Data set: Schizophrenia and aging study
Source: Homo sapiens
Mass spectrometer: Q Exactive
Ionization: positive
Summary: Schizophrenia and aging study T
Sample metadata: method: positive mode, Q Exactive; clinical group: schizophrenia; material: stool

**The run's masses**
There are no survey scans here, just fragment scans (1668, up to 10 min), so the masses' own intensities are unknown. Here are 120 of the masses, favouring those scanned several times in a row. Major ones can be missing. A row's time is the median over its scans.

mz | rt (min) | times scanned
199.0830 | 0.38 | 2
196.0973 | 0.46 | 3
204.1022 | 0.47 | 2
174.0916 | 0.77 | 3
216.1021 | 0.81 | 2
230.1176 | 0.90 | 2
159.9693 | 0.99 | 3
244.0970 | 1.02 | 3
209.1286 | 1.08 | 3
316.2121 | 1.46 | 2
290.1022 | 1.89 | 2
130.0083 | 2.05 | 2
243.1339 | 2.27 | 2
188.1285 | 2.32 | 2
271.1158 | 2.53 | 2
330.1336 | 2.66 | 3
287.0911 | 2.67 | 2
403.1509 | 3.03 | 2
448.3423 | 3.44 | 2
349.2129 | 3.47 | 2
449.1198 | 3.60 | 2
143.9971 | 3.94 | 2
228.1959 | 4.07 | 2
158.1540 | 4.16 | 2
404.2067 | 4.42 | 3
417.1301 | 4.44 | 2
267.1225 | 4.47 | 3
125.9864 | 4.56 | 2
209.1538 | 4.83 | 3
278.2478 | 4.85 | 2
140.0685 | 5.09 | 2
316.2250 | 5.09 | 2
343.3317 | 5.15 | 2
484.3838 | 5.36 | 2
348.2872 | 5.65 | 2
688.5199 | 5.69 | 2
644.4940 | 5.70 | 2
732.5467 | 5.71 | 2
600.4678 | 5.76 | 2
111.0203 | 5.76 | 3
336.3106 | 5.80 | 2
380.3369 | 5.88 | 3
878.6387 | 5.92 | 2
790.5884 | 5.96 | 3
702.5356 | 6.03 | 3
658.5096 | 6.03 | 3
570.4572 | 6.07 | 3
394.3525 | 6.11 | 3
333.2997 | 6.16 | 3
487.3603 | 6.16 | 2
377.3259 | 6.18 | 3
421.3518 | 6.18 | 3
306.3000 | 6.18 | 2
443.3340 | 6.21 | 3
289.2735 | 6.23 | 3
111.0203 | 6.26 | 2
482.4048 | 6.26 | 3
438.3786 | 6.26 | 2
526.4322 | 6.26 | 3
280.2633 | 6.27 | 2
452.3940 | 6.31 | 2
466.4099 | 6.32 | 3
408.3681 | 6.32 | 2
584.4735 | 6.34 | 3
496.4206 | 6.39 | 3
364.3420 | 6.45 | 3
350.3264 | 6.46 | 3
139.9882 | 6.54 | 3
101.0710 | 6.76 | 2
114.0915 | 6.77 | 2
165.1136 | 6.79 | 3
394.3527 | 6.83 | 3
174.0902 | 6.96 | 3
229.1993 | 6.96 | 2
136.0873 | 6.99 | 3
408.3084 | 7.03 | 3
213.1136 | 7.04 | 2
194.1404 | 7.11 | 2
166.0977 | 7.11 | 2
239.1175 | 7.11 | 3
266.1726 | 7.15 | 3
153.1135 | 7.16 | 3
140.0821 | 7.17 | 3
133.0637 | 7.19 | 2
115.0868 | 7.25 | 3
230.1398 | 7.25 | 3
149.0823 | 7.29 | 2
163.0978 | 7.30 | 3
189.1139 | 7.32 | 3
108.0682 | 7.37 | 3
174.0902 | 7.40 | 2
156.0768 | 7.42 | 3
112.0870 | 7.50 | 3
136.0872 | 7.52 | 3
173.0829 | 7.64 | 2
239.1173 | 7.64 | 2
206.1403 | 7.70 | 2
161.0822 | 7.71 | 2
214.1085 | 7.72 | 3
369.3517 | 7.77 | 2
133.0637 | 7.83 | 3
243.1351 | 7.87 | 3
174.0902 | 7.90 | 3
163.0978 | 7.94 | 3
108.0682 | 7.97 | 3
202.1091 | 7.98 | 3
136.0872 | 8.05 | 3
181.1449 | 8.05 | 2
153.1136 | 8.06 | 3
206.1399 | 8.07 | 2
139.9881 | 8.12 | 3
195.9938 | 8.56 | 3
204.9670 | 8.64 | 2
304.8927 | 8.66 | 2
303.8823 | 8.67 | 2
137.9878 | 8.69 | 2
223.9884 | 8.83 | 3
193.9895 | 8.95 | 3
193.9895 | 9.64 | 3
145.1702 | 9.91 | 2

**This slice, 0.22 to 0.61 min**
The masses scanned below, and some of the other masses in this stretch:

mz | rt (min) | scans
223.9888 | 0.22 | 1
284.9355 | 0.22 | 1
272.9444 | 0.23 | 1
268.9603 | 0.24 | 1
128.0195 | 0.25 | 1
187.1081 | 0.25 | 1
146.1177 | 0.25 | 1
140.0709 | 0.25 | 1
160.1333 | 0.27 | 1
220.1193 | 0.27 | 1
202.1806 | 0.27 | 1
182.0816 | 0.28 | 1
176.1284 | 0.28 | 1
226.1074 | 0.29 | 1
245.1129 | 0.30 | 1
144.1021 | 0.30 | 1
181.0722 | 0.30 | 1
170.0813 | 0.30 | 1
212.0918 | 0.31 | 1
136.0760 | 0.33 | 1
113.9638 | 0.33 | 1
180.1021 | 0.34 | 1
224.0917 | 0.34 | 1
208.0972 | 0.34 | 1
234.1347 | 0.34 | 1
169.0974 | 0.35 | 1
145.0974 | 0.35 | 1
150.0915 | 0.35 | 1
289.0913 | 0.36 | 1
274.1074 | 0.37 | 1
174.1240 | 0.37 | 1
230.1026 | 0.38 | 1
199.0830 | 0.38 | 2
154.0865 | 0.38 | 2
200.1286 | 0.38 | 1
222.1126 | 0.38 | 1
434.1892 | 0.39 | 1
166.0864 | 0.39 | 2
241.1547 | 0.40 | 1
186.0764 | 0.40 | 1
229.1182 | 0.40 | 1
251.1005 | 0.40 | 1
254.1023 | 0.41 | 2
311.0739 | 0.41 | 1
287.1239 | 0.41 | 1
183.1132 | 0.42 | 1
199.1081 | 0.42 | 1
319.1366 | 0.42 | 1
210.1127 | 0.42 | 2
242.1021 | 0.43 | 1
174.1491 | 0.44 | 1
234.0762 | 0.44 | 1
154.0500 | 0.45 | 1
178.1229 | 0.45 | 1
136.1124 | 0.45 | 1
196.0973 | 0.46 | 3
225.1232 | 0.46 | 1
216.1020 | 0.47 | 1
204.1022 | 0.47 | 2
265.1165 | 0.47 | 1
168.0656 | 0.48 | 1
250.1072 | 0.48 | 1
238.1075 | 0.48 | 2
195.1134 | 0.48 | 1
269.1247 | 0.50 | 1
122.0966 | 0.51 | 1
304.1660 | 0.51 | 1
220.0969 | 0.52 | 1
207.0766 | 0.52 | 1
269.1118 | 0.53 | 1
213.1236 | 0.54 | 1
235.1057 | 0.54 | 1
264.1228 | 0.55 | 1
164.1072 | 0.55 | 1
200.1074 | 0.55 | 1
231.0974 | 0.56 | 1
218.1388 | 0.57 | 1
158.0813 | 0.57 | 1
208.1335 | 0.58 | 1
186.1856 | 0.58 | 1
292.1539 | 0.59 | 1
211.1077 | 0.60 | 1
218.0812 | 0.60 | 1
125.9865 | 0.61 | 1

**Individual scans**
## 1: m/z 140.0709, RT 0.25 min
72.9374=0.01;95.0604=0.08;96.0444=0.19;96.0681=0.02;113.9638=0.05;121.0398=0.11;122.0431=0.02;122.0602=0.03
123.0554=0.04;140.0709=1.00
The ion is C7H10NO2+. Possibly formed in the source.

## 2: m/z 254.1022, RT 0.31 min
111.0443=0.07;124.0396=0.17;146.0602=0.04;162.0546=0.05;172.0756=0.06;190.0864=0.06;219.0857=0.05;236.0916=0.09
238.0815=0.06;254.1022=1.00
The ion is C12H16NO5+.
Peak assignments: 111.0443 = C6H7O2+; 124.0396 = C6H6NO2+; 146.0602 = C9H8NO+; 162.0546 = C9H8NO2+ (C3H8O3 lost); 172.0756 = C11H10NO+; 190.0864 = C11H12NO2+ (CH2O2 + H2O lost); 236.0916 = C12H14NO4+ (H2O lost); 254.1022 = precursor

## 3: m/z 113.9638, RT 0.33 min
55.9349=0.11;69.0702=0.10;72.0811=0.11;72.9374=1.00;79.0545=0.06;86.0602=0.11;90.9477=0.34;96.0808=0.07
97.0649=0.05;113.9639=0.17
Probably not a sample metabolite as such: iron adduct ion, FeC2H4NO+.

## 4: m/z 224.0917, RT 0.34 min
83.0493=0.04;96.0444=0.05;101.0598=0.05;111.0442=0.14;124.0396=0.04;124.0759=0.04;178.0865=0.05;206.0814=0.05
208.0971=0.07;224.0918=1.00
The ion is C11H14NO4+.
Peak assignments: 83.0493 = C5H7O+; 96.0444 = C5H6NO+; 101.0598 = C5H9O2+; 111.0442 = C6H7O2+; 124.0396 = C6H6NO2+; 124.0759 = C7H10NO+; 178.0865 = C10H12NO2+ (CH2O2 lost); 206.0814 = C11H12NO3+ (H2O lost); 224.0918 = precursor

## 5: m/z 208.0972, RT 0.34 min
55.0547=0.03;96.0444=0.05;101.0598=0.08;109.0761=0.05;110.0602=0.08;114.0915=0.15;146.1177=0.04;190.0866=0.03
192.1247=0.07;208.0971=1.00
The ion is C11H14NO3+.
Peak assignments: 55.0547 = C4H7+; 96.0444 = C5H6NO+; 101.0598 = C5H9O2+; 110.0602 = C6H8NO+ (C5H6O2 lost); 190.0866 = C11H12NO2+ (H2O lost); 208.0971 = precursor

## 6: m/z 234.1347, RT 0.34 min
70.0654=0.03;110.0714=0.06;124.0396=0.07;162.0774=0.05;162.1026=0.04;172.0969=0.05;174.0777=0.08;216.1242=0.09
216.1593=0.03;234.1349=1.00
Losses from the precursor: H2O to 216.1242. Fragments with one fitting formula: 174.0777 C8H8N5+, 172.0969 C8H14NO3+, 162.1026 C9H12N3+, 162.0774 C7H8N5+, 110.0714 C5H8N3+, 70.0654 C4H8N+. Commonly read as 110.0714 (histidine immonium), 70.0654 (proline immonium), though other structures fit. No formula scored well. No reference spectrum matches.

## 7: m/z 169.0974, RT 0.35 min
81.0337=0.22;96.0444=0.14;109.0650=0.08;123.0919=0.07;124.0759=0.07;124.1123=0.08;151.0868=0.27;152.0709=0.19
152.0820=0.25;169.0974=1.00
The ion is C8H13N2O2+.
Peak assignments: 81.0337 = C5H5O+ (C3H8N2O lost); 96.0444 = C5H6NO+ (C3H7NO lost); 109.0650 = C7H9O+ (CH4N2O lost); 123.0919 = C7H11N2+ (CH2O2 lost); 124.0759 = C7H10NO+ (CH3NO lost); 151.0868 = C8H11N2O+ (H2O lost); 152.0709 = C8H10NO2+ (NH3 lost); 169.0974 = precursor

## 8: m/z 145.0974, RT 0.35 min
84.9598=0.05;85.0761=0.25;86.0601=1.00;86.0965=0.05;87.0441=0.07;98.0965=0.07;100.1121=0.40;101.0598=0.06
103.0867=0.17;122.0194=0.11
C6H13N2O2+; most likely C6H12N2O2 as [M+H]+. No structure assigned. Likely class: Carboxylic acids and derivatives.
Chance of each structure for C6H12N2O2 [M+H]+: N,N'-Diacetylethylenediamine, CC(=O)NCCNC(C)=O: 0.45; not listed: 0.55
Peak assignments: 85.0761 = C4H9N2+ (C2H4O2 lost); 86.0601 = C4H8NO+ (C2H5NO lost); 86.0965 = C5H12N+ (CHNO2 lost); 87.0441 = C4H7O2+ (C2H6N2 lost); 101.0598 = C5H9O2+ (CH4N2 lost); 103.0867 = C4H11N2O+ (C2H2O lost)

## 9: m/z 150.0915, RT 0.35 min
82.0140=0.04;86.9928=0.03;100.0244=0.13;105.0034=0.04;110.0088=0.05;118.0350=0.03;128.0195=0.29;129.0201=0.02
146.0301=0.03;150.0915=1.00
Best ion formula, uncertain: C9H12NO+. This scan alone may not settle the call.

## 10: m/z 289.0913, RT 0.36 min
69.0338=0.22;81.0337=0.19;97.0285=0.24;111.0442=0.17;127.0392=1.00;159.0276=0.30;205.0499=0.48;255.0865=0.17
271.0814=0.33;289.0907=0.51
The ion is C12H17O8+.
Peak assignments: 69.0338 = C4H5O+; 81.0337 = C5H5O+; 97.0285 = C5H5O2+; 111.0442 = C6H7O2+; 127.0392 = C6H7O3+; 205.0499 = C11H9O4+; 271.0814 = C12H15O7+ (H2O lost); 289.0907 = precursor

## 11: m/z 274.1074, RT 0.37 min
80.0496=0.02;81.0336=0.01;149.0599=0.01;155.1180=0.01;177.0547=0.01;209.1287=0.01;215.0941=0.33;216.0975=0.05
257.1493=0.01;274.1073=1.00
Best ion formula, uncertain: C15H16NO4+.
Peak assignments: 80.0496 = C5H6N+; 215.0941 = C13H13NO2+•; 274.1073 = precursor

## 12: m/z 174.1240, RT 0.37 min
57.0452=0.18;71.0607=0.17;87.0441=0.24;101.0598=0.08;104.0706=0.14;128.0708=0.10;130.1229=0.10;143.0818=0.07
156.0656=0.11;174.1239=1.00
C7H16N3O2+; most likely C7H15N3O2 as [M+H]+. No structure assigned. Likely class: Carboxylic acids and derivatives.
Chance of each structure for C7H15N3O2 [M+H]+: CN=C(NC)NCCCC(=O)O (in silico): 0.22; not listed: 0.78
Peak assignments: 57.0452 = C2H5N2+; 71.0607 = C3H7N2+; 87.0441 = C4H7O2+ (C3H9N3 lost); 101.0598 = C5H9O2+ (C2H7N3 lost); 104.0706 = C4H10NO2+ (C3H6N2 lost); 128.0708 = C6H10NO2+ (CH6N2 lost); 143.0818 = C6H11N2O2+ (CH5N lost); 174.1239 = precursor

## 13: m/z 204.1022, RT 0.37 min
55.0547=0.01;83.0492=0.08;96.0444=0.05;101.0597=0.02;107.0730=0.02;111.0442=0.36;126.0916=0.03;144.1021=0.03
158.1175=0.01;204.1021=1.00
The ion is C12H14NO2+.
Peak assignments: 83.0492 = C5H7O+; 96.0444 = C5H6NO+; 101.0597 = C5H9O2+; 111.0442 = C6H7O2+ (C6H7N lost); 204.1021 = precursor

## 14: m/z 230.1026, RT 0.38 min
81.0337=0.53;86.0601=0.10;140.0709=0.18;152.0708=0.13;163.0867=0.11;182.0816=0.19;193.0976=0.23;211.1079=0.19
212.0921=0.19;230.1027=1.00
The ion is C10H16NO5+.
Peak assignments: 81.0337 = C5H5O+; 86.0601 = C4H8NO+; 140.0709 = C7H10NO2+ (C3H6O3 lost); 152.0708 = C8H10NO2+ (C2H6O3 lost); 182.0816 = C9H12NO3+ (CH4O2 lost); 212.0921 = C10H14NO4+ (H2O lost); 230.1027 = precursor

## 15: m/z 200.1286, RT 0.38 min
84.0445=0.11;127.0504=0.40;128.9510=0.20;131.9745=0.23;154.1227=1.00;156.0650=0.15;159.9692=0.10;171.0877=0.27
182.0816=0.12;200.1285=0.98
The ion is C10H18NO3+. This scan alone may not settle the call.

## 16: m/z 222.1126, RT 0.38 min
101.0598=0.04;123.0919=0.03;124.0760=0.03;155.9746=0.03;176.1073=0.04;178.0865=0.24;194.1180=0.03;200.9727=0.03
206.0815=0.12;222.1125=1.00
C12H16NO3+; most likely C12H15NO3 as [M+H]+. No structure assigned.
Peak assignments: 101.0598 = C5H9O2+; 124.0760 = C7H10NO+ (C5H6O2 lost); 176.1073 = C11H14NO+ (CH2O2 lost); 178.0865 = C10H12NO2+ (C2H4O lost); 194.1180 = C11H16NO2+ (CO lost); 206.0815 = C11H12NO3+ (CH4 lost); 222.1125 = precursor

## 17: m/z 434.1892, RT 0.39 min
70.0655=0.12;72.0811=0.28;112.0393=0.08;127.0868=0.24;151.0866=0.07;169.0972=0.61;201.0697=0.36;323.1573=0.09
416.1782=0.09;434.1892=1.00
C17H32N5O4S2+; most likely C17H31N5O4S2 as [M+H]+. No structure assigned.
Peak assignments: 70.0655 = C4H8N+; 72.0811 = C4H10N+; 112.0393 = C5H6NO2+; 127.0868 = C6H11N2O+; 151.0866 = C8H11N2O+; 169.0972 = C8H13N2O2+; 323.1573 = C12H27N4O2S2+; 416.1782 = C17H30N5O3S2+ (H2O lost); 434.1892 = precursor

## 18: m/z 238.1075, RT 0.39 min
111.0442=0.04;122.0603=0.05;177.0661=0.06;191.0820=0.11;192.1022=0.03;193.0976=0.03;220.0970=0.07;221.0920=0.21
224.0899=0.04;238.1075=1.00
The ion is C12H16NO4+. This scan alone may not settle the call.

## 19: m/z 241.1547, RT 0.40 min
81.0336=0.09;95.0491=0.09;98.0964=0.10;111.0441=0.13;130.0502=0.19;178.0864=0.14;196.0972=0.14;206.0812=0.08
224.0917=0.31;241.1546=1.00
Best ion formula, uncertain: C12H21N2O3+.
Peak assignments: 81.0336 = C5H5O+; 95.0491 = C6H7O+; 98.0964 = C6H12N+; 111.0441 = C6H7O2+; 130.0502 = C5H8NO3+; 178.0864 = C10H12NO2+; 196.0972 = C10H14NO3+ (C2H7N lost); 241.1546 = precursor

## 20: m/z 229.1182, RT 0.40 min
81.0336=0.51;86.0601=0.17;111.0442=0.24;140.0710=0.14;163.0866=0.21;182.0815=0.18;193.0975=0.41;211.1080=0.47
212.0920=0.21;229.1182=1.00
The ion is C10H17N2O4+.
Peak assignments: 81.0336 = C5H5O+; 86.0601 = C4H8NO+; 111.0442 = C6H7O2+; 140.0710 = C7H10NO2+ (C3H7NO2 lost); 163.0866 = C9H11N2O+; 182.0815 = C9H12NO3+ (CH5NO lost); 193.0975 = C10H13N2O2+ (2 H2O lost); 211.1080 = C10H15N2O3+ (H2O lost); 212.0920 = C10H14NO4+ (NH3 lost); 229.1182 = precursor

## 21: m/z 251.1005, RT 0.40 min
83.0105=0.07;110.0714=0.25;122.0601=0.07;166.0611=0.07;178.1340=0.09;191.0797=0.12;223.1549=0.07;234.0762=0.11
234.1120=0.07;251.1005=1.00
The ion is C10H16N2NaO4+. This ion alone may not settle the call.

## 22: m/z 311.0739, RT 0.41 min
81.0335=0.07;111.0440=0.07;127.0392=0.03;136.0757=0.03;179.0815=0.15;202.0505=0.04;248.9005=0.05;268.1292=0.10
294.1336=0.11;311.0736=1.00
Best ion formula, uncertain: C12H16NaO8+. This scan alone may not settle the call.

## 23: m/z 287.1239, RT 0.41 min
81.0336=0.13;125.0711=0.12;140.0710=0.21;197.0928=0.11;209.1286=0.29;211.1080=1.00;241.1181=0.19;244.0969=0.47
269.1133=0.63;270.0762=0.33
Best ion formula, uncertain: C12H19N2O6+.
Peak assignments: 81.0336 = C5H5O+; 125.0711 = C6H9N2O+; 140.0710 = C7H10NO2+; 197.0928 = C9H13N2O3+ (C3H6O3 lost); 209.1286 = C11H17N2O2+ (CH2O4 lost); 211.1080 = C10H15N2O3+ (C2H4O3 lost); 241.1181 = C11H17N2O4+ (CH2O2 lost); 269.1133 = C12H17N2O5+ (H2O lost)

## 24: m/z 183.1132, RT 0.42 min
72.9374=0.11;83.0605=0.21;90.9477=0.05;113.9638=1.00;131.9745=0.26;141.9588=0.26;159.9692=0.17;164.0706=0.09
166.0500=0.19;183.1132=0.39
Best ion formula, uncertain: C9H15N2O2+. Possibly formed in the source. Much of the strong signal is not assigned to this ion.

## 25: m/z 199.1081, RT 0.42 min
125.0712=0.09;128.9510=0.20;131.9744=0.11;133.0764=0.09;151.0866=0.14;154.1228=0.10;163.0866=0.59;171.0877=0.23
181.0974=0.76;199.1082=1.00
The ion is C9H15N2O3+. This scan alone may not settle the call.
Peak assignments: 125.0712 = C6H9N2O+ (C3H6O2 lost); 133.0764 = C8H9N2+; 151.0866 = C8H11N2O+ (CH4O2 lost); 163.0866 = C9H11N2O+ (2 H2O lost); 181.0974 = C9H13N2O2+ (H2O lost); 199.1082 = precursor

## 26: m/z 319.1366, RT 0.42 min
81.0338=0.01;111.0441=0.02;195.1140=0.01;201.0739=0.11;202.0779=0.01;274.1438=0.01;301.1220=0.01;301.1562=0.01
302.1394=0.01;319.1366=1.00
Best ion formula, uncertain: C12H24NaO8+.
Peak assignments: 81.0338 = C5H5O+; 111.0441 = C6H7O2+; 201.0739 = C7H14NaO5+; 319.1366 = precursor

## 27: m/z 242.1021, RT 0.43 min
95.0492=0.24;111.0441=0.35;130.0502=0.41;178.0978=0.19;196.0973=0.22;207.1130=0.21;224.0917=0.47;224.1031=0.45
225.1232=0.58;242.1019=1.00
Best ion formula, uncertain: C11H16NO5+.
Peak assignments: 95.0492 = C6H7O+; 111.0441 = C6H7O2+; 130.0502 = C5H8NO3+; 196.0973 = C10H14NO3+ (CH2O2 lost); 224.0917 = C11H14NO4+ (H2O lost); 242.1019 = precursor

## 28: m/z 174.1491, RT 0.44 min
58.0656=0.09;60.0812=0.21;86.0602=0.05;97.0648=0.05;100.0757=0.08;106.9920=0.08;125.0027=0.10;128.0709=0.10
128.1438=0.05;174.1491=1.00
The ion is C9H20NO2+.
Peak assignments: 58.0656 = C3H8N+; 60.0812 = C3H10N+; 86.0602 = C4H8NO+ (C5H12O lost); 97.0648 = C6H9O+; 100.0757 = C5H10NO+ (C4H10O lost); 128.1438 = C8H18N+ (CH2O2 lost); 174.1491 = precursor

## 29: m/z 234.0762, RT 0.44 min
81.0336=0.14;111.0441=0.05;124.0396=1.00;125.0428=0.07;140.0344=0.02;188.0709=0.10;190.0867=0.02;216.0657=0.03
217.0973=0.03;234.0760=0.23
The ion is C12H12NO4+.
Peak assignments: 81.0336 = C5H5O+; 111.0441 = C6H7O2+; 124.0396 = C6H6NO2+; 188.0709 = C11H10NO2+ (CH2O2 lost); 234.0760 = precursor

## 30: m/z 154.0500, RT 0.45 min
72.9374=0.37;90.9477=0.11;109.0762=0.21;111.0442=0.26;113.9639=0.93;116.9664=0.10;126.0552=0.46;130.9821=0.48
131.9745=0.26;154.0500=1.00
C7H8NO3+; most likely C7H7NO3 as [M+H]+. No structure assigned. Much of the strong signal is not assigned to this ion.

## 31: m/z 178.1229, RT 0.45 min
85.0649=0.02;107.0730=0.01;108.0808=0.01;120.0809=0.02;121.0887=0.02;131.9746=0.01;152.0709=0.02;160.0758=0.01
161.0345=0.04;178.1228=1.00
The ion is C11H16NO+.
Peak assignments: 85.0649 = C5H9O+ (C6H7N lost); 107.0730 = C7H9N+•; 108.0808 = C7H10N+ (C4H6O lost); 120.0809 = C8H10N+ (C3H6O lost); 121.0887 = C8H11N+•; 178.1228 = precursor

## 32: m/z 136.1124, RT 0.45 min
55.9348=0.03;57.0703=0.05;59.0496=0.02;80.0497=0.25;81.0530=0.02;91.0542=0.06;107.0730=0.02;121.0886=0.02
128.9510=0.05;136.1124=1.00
The ion is C9H14N+.
Peak assignments: 57.0703 = C4H9+ (C5H5N lost); 80.0497 = C5H6N+ (C4H8 lost); 91.0542 = C7H7+ (C2H7N lost); 136.1124 = precursor

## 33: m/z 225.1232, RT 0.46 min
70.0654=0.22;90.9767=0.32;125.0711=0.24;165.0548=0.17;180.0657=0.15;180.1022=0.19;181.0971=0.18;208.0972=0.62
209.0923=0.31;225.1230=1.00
C11H17N2O3+; most likely C11H16N2O3 as [M+H]+. No structure assigned.
Peak assignments: 70.0654 = C4H8N+; 125.0711 = C6H9N2O+; 165.0548 = C9H9O3+ (C2H8N2 lost); 180.0657 = C9H10NO3+ (C2H7N lost); 180.1022 = C10H14NO2+ (CH3NO lost); 181.0971 = C9H13N2O2+ (C2H4O lost); 208.0972 = C11H14NO3+ (NH3 lost); 209.0923 = C10H13N2O3+ (CH4 lost); 225.1230 = precursor

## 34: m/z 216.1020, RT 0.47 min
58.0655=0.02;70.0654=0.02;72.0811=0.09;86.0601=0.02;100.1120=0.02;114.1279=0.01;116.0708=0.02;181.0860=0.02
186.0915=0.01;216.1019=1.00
Best ion formula, uncertain: C13H14NO2+.

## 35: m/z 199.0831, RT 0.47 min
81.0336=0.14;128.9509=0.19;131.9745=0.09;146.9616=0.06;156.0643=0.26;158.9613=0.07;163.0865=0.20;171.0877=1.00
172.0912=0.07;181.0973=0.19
C7H11N4O3+; most likely C7H10N4O3 as [M+H]+. No structure assigned.
Peak assignments: 81.0336 = C5H5O+; 156.0643 = C5H8N4O2+•; 171.0877 = C6H11N4O2+ (CO lost)

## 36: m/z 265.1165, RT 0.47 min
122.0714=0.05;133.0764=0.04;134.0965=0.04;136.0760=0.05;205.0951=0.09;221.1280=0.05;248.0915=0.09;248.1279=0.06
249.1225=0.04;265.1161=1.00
Losses from the precursor: CO2 to 221.1280, C2H4O2 to 205.0951. Fragments with one fitting formula: 136.0760 C8H10NO+, 134.0965 C9H12N+, 122.0714 C6H8N3+. Commonly read as 136.0760 (tyrosine immonium), though other structures fit. No formula scored well. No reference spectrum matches.

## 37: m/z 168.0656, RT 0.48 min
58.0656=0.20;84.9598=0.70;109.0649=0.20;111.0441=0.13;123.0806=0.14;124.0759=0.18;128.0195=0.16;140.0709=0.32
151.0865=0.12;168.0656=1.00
Best ion formula, uncertain: C8H10NO3+.

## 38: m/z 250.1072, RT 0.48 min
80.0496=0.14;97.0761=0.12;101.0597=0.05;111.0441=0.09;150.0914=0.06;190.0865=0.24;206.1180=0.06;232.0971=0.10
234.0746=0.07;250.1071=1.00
The ion is C13H16NO4+. This scan alone may not settle the call.
Peak assignments: 80.0496 = C5H6N+; 101.0597 = C5H9O2+; 111.0441 = C6H7O2+; 150.0914 = C9H12NO+; 190.0865 = C11H12NO2+ (C2H4O2 lost); 206.1180 = C12H16NO2+ (CO2 lost); 232.0971 = C13H14NO3+ (H2O lost); 250.1071 = precursor

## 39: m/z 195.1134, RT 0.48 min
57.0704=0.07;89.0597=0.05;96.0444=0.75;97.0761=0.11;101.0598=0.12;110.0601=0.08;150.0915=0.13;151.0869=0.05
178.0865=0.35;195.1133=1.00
The ion is C10H15N2O2+.
Peak assignments: 57.0704 = C4H9+; 96.0444 = C5H6NO+ (C5H9NO lost); 97.0761 = C5H9N2+ (C5H6O2 lost); 101.0598 = C5H9O2+ (C5H6N2 lost); 110.0601 = C6H8NO+ (C4H7NO lost); 150.0915 = C9H12NO+ (CH3NO lost); 151.0869 = C8H11N2O+ (C2H4O lost); 178.0865 = C10H12NO2+ (NH3 lost); 195.1133 = precursor

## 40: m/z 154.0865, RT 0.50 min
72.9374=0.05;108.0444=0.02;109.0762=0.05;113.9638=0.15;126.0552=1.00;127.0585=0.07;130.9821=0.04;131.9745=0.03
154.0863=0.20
The ion is C8H12NO2+.
Peak assignments: 126.0552 = C6H8NO2+ (C2H4 lost); 154.0863 = precursor

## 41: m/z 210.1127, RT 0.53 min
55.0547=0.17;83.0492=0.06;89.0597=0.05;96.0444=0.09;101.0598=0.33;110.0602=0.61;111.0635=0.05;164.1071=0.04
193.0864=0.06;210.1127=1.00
The ion is C11H16NO3+.
Chance of each structure for C11H15NO3 [M+H]+: 5-(4-methyl-2-oxo-1-pyridinyl)pentanoic acid, Cc1ccn(CCCCC(=O)O)c(=O)c1: 0.06; 5-(3-methyl-2-oxo-1-pyridinyl)pentanoic acid, Cc1cccn(CCCCC(=O)O)c1=O: 0.04; not listed: 0.90
Peak assignments: 55.0547 = C4H7+; 83.0492 = C5H7O+; 96.0444 = C5H6NO+; 101.0598 = C5H9O2+; 110.0602 = C6H8NO+; 164.1071 = C10H14NO+ (CH2O2 lost); 193.0864 = C11H13O3+ (NH3 lost); 210.1127 = precursor

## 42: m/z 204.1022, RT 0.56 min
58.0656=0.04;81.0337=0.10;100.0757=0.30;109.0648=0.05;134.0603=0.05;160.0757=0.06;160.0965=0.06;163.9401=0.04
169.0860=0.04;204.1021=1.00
Elutes with scan 16, and together they fit one molecule, C12H15NO3, as [M+H]+ there and [M+H-H2O]+ here. So this ion is probably C12H14NO2+.
Peak assignments: 58.0656 = C3H8N+; 81.0337 = C5H5O+; 100.0757 = C5H10NO+; 109.0648 = C7H9O+ (C5H5NO lost); 134.0603 = C8H8NO+ (C4H6O lost); 160.0757 = C10H10NO+ (C2H4O lost); 204.1021 = precursor

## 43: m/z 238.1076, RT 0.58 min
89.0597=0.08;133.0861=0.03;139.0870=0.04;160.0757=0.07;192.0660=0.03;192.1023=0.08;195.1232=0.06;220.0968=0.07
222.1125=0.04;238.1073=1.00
The ion is C12H16NO4+.
Peak assignments: 89.0597 = C4H9O2+; 133.0861 = C6H13O3+; 160.0757 = C10H10NO+ (C2H6O3 lost); 192.0660 = C10H10NO3+ (C2H6O lost); 192.1023 = C11H14NO2+ (CH2O2 lost); 220.0968 = C12H14NO3+ (H2O lost); 238.1073 = precursor

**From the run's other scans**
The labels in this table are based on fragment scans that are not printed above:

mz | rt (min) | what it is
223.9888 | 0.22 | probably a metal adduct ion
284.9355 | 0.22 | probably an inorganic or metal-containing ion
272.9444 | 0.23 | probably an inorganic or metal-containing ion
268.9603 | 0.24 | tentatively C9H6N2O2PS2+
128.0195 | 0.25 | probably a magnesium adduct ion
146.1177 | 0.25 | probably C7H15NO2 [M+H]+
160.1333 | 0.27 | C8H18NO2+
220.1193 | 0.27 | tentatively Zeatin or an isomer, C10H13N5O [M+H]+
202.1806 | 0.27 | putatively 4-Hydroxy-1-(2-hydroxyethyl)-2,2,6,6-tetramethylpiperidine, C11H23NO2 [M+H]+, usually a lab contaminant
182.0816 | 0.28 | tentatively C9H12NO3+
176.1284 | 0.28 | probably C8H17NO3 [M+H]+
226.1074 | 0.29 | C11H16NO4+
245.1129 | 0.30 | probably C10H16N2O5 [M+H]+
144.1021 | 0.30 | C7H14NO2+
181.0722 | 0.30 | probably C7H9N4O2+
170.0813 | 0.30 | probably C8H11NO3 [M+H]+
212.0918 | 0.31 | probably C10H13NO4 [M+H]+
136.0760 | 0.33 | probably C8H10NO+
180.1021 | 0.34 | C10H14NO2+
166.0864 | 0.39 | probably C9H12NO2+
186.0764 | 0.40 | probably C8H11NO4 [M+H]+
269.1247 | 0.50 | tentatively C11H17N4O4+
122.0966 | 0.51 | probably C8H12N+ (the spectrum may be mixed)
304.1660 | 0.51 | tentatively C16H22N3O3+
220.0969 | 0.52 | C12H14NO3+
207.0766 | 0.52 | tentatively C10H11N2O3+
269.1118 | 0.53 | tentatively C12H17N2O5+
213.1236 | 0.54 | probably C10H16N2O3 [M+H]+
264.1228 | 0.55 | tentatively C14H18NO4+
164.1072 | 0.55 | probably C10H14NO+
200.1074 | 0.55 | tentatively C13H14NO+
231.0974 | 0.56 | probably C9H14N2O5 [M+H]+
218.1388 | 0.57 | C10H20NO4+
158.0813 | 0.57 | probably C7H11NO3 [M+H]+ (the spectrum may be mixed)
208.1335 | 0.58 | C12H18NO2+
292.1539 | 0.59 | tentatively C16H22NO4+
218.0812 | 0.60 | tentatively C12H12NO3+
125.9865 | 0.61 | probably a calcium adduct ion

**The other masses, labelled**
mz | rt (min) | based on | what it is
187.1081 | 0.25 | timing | probably [M+NH4]+ of the molecule that gives 170.0813 (C8H11NO3)
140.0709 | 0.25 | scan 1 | probably C7H10NO2+
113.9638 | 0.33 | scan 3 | probably an iron adduct ion
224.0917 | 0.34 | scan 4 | C11H14NO4+
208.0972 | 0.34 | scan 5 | C11H14NO3+
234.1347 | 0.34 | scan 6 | not assigned
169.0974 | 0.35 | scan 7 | C8H13N2O2+
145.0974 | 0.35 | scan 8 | probably C6H12N2O2 [M+H]+
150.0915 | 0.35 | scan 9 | tentatively C9H12NO+
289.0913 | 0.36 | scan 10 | C12H17O8+
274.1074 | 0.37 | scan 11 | tentatively C15H16NO4+
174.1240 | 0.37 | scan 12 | probably C7H15N3O2 [M+H]+
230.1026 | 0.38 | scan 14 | C10H16NO5+
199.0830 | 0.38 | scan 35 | probably C7H10N4O3 [M+H]+
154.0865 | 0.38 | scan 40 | C8H12NO2+
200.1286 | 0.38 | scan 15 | probably C10H18NO3+
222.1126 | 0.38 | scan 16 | probably C12H15NO3 [M+H]+
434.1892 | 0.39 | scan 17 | probably C17H31N5O4S2 [M+H]+
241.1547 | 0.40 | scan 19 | tentatively C12H21N2O3+
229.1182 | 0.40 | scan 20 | C10H17N2O4+
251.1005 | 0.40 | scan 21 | probably C10H16N2NaO4+
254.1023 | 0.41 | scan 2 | C12H16NO5+
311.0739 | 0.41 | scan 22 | tentatively C12H16NaO8+
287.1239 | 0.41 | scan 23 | tentatively C12H19N2O6+
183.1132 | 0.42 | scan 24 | tentatively C9H15N2O2+ (the spectrum may be mixed)
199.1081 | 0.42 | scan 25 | probably C9H15N2O3+
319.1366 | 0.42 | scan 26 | tentatively C12H24NaO8+
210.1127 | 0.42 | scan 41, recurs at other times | C11H16NO3+ (perhaps background, or a peak's tail)
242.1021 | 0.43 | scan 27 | tentatively C11H16NO5+
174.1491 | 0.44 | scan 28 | C9H20NO2+
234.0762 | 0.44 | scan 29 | C12H12NO4+
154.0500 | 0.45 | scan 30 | probably C7H7NO3 [M+H]+ (the spectrum may be mixed)
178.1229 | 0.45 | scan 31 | C11H16NO+
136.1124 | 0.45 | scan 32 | C9H14N+
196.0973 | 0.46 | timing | probably [M+H-NH3]+ of the molecule that gives 213.1236 (C10H16N2O3)
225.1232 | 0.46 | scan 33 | probably C11H16N2O3 [M+H]+
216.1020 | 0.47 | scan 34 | tentatively C13H14NO2+
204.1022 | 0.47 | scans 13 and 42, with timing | probably [M+H-H2O]+ of the molecule that gives 222.1126 (C12H15NO3)
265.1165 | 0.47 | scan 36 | not assigned
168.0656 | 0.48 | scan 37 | tentatively C8H10NO3+
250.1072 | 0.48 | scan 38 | probably C13H16NO4+
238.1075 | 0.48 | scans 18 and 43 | probably C12H16NO4+
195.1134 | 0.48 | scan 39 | C10H15N2O2+
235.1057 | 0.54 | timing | probably [M+Na]+ of the molecule that gives 213.1236 (C10H16N2O3)
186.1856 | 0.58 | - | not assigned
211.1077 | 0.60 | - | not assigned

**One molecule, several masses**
- At 0.30 min, 2 masses probably come from one molecule, C8H11NO3: 170.0813 [M+H]+ and 187.1081 [M+NH4]+.
- At 0.38 min, 2 masses probably come from one molecule, C12H15NO3: 222.1126 [M+H]+ and 204.1022 [M+H-H2O]+.
- At 0.54 min, 3 masses probably come from one molecule, C10H16N2O3: 213.1236 [M+H]+, 235.1057 [M+Na]+ and 196.0973 [M+H-NH3]+.